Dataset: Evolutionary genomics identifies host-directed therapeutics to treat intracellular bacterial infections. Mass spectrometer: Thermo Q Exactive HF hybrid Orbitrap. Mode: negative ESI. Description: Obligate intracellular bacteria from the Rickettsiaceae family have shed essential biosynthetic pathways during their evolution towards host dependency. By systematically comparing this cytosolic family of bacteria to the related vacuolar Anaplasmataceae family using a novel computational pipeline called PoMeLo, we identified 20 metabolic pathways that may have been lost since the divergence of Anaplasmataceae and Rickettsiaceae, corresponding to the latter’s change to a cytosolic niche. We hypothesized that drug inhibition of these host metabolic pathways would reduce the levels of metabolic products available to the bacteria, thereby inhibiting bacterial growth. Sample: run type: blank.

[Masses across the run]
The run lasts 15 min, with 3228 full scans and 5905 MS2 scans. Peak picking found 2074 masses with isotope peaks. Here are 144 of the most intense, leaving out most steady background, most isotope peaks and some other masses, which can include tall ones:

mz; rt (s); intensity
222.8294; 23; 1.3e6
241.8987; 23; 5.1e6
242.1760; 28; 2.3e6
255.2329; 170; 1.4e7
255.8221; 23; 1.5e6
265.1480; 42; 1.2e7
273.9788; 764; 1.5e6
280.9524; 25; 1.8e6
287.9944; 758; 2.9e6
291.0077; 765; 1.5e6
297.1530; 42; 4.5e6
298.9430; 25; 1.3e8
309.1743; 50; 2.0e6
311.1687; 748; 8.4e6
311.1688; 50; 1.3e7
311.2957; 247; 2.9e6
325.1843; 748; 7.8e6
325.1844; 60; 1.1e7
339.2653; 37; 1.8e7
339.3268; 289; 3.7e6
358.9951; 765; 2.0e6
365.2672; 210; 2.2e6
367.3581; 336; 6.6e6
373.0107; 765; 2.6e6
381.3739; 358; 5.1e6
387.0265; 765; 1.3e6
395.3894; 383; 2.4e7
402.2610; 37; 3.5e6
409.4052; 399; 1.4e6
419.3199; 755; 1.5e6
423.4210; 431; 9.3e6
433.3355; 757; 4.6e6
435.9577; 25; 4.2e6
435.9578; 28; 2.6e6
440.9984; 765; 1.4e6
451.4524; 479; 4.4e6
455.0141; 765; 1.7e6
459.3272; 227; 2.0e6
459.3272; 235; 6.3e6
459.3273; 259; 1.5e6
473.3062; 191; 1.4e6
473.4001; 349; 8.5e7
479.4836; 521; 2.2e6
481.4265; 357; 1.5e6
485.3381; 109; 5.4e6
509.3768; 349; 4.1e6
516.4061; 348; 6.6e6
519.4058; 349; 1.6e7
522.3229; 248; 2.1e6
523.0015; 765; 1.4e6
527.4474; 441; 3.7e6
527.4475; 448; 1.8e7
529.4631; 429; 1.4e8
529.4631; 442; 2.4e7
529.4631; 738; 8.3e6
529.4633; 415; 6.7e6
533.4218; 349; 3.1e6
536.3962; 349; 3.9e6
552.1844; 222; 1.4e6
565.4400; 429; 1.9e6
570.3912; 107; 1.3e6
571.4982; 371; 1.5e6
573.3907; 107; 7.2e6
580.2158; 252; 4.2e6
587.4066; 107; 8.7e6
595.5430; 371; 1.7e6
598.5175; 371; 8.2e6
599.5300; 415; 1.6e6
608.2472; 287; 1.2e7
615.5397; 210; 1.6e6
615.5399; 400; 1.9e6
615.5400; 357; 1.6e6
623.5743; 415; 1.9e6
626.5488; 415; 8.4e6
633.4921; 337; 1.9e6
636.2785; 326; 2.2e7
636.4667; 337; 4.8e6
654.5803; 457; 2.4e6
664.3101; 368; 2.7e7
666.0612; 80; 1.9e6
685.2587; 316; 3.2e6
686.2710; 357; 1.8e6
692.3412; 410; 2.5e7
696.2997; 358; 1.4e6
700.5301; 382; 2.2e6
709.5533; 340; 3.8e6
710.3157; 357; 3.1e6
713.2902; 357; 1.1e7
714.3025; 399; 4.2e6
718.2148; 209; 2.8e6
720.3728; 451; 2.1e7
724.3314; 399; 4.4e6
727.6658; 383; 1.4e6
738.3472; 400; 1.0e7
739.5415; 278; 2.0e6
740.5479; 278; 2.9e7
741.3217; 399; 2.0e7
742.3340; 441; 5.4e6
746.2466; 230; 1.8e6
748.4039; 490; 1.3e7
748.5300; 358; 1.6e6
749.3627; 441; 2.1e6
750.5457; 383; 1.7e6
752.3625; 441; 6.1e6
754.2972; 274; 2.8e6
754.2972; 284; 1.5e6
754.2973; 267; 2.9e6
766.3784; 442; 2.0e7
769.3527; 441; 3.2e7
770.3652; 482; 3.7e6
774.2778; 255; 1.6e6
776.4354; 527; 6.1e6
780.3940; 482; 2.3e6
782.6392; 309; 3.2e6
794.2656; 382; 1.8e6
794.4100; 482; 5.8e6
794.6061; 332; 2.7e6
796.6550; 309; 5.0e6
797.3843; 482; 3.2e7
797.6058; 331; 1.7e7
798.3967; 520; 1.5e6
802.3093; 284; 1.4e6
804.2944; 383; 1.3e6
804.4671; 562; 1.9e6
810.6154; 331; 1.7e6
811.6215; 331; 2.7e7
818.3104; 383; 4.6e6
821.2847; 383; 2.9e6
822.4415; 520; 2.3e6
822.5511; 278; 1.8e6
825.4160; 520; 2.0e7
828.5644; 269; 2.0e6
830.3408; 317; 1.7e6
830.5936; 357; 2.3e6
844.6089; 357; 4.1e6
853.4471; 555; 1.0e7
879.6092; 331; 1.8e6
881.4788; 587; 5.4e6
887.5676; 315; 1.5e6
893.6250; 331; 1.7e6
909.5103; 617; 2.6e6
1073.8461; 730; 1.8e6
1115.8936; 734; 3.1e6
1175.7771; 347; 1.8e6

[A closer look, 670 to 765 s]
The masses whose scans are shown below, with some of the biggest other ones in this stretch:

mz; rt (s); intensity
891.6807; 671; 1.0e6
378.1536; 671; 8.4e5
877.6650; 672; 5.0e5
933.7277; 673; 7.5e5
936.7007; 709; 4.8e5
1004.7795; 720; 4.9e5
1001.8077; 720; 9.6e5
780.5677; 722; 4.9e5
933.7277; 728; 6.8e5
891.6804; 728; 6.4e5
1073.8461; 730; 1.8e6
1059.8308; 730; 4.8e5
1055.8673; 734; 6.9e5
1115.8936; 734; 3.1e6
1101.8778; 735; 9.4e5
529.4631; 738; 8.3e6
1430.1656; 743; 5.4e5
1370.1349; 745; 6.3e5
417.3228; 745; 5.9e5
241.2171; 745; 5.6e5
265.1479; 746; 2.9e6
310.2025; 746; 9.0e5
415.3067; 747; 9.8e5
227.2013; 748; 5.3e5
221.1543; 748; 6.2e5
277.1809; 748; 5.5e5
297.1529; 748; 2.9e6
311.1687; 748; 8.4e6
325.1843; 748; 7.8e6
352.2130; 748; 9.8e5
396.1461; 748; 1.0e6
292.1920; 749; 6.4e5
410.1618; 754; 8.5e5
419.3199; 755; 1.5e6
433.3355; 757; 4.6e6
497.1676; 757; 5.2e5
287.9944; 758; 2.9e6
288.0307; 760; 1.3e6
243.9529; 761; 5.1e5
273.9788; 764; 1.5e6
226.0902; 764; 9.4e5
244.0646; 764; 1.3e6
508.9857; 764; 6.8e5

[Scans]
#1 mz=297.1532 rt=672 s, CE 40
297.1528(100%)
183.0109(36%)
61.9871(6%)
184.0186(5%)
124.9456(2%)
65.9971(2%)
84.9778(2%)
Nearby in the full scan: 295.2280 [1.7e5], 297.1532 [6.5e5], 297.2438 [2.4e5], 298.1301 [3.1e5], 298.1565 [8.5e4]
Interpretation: Composition C16H25O3S-; not identified further. A better scan would help confirm this.

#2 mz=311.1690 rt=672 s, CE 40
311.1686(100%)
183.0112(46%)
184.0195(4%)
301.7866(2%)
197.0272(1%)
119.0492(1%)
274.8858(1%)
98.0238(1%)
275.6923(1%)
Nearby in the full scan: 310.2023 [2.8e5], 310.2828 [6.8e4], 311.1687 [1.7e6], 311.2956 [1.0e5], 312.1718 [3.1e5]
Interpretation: Ion formula probably C17H27O3S-. The call may need more than this one scan. Confidence 0.82.
Structure candidates for C17H28O3S [M-H]-, most likely first: 4-undecan-2-ylbenzenesulfonic acid, CCCCCCCCCC(C)c1ccc(S(=O)(=O)O)cc1: 13% | 4-undecan-3-ylbenzenesulfonic acid, CCCCCCCCC(CC)c1ccc(S(=O)(=O)O)cc1: 3% | C11-LAS, CCCCCCC(CCCC)c1ccc(S(=O)(=O)O)cc1: 3% | something else: 81%
Fragment ions: 183.0112: C8H7O3S- | 311.1686: C17H27O3S- precursor

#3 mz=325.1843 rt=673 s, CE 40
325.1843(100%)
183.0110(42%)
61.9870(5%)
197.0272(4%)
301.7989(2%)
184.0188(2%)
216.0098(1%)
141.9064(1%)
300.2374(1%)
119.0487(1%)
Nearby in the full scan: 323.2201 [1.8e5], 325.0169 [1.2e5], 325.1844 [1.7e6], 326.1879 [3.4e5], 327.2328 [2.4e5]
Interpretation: Composition C18H29O3S-; not identified further. A better scan would help confirm this.

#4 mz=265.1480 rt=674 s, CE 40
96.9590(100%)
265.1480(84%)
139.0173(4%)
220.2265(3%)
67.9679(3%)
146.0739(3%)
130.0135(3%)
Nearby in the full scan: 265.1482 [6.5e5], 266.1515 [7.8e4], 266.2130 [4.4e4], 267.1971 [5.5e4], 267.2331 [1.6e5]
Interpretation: Ion formula probably C12H25O4S-.

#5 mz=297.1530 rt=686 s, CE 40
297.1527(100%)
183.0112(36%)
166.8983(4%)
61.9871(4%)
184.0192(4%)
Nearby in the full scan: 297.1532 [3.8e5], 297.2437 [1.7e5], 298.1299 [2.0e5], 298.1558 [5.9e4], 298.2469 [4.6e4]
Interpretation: Composition C16H25O3S-; not identified further. Confidence 0.98. Class: Benzene and substituted derivatives. A better scan would help confirm this.
Fragment ions: 183.0112: C8H7O3S- | 297.1527: C16H25O3S- precursor

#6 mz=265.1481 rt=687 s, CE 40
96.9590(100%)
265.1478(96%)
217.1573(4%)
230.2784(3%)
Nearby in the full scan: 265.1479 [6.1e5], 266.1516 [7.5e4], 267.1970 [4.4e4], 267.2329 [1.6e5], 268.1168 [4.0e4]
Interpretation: Ion formula probably C12H25O4S-.

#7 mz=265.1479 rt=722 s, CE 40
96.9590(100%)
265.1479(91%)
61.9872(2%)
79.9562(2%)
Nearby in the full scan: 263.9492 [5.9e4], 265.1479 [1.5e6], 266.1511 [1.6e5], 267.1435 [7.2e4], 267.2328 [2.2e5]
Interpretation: Composition C12H25O4S-; not identified further. A better scan would help confirm this.

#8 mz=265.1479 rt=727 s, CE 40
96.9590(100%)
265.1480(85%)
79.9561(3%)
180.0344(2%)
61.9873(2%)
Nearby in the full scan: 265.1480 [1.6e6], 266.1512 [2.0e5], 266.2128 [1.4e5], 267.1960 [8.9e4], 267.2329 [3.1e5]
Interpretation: Composition C12H25O4S-; not identified further. A better scan would help confirm this.

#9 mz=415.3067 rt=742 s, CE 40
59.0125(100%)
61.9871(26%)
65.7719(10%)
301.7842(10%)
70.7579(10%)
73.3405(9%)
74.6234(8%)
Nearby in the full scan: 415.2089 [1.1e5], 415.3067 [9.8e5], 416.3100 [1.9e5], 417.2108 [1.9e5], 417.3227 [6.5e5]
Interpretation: Ion formula probably C23H43O6-. A better scan would help confirm this.

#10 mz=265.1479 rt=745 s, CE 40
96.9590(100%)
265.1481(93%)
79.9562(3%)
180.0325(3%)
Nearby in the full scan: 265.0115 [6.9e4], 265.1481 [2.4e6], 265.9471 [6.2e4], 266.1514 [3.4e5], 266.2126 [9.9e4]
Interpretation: Composition C12H25O4S-; not identified further. A better scan would help confirm this.

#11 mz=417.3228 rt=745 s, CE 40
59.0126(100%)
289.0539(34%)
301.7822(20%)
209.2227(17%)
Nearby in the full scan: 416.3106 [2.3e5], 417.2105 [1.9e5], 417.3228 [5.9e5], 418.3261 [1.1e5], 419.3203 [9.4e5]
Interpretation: Ion formula probably C23H45O6-. Another ion of the same compound would help confirm this.

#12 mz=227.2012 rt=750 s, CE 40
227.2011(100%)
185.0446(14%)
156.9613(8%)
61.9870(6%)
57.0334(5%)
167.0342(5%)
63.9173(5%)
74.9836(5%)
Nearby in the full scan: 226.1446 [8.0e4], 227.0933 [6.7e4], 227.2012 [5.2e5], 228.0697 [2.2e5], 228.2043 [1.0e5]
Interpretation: Ion formula probably C14H27O2-. A better scan would help confirm this.

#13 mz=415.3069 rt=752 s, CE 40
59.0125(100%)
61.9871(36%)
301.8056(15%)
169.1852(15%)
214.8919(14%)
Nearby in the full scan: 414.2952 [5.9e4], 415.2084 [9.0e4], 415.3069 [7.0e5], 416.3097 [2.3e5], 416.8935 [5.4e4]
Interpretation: Ion formula probably C23H43O6-. A better scan would help confirm this.

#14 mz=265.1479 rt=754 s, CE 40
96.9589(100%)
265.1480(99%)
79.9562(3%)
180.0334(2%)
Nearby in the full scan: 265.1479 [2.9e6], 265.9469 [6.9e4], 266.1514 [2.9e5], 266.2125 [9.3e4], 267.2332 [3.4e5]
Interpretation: Likely formula C12H26O4S ([M-H]-, ion C12H25O4S-).

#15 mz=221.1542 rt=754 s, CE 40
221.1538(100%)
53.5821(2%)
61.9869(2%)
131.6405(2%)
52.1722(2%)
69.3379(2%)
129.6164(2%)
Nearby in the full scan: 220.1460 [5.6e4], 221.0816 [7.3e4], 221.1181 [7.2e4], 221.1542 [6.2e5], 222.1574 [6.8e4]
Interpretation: Ion formula probably C14H21O2-. A better scan would help confirm this.

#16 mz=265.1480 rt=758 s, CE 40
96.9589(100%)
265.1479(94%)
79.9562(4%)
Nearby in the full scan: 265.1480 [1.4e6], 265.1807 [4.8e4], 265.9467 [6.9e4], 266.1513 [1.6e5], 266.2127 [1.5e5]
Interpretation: Composition C12H25O4S-; not identified further. A better scan would help confirm this.

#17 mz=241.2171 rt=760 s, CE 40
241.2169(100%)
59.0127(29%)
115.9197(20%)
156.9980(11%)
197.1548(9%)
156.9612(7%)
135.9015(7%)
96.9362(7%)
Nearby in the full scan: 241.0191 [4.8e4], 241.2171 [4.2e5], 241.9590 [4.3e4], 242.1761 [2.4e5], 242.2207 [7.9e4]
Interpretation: Ion formula probably C15H29O2-.

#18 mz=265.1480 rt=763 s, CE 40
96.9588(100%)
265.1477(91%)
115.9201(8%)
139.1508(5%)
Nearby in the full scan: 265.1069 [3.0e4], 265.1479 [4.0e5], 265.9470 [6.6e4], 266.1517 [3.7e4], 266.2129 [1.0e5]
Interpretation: Composition C12H25O4S-; not identified further. A better scan would help confirm this.

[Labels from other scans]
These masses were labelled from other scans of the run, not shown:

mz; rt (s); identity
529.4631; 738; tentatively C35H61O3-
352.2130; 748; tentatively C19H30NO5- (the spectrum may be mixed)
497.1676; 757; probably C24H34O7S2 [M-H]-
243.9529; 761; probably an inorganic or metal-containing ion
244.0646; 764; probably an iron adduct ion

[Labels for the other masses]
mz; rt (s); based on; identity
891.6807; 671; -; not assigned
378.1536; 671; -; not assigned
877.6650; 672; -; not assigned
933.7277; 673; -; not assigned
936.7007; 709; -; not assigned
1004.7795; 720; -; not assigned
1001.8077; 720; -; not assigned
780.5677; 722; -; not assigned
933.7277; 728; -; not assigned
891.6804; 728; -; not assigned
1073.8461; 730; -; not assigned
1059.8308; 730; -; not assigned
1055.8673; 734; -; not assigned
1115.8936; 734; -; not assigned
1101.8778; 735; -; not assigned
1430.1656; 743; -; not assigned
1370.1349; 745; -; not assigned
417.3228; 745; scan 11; tentatively C23H45O6-
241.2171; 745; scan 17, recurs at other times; tentatively C15H29O2- (perhaps background, or a peak's tail)
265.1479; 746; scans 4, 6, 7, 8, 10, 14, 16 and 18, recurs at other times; probably C12H26O4S [M-H]- (perhaps background, or a peak's tail)
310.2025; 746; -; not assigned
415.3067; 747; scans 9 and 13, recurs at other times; tentatively C23H43O6- (perhaps background, or a peak's tail)
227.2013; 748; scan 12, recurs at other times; tentatively C14H27O2- (perhaps background, or a peak's tail)
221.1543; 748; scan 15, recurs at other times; tentatively C14H21O2- (perhaps background, or a peak's tail)
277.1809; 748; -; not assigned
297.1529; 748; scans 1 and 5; probably C16H25O3S-
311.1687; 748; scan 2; tentatively C17H27O3S-
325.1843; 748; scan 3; probably C18H29O3S-
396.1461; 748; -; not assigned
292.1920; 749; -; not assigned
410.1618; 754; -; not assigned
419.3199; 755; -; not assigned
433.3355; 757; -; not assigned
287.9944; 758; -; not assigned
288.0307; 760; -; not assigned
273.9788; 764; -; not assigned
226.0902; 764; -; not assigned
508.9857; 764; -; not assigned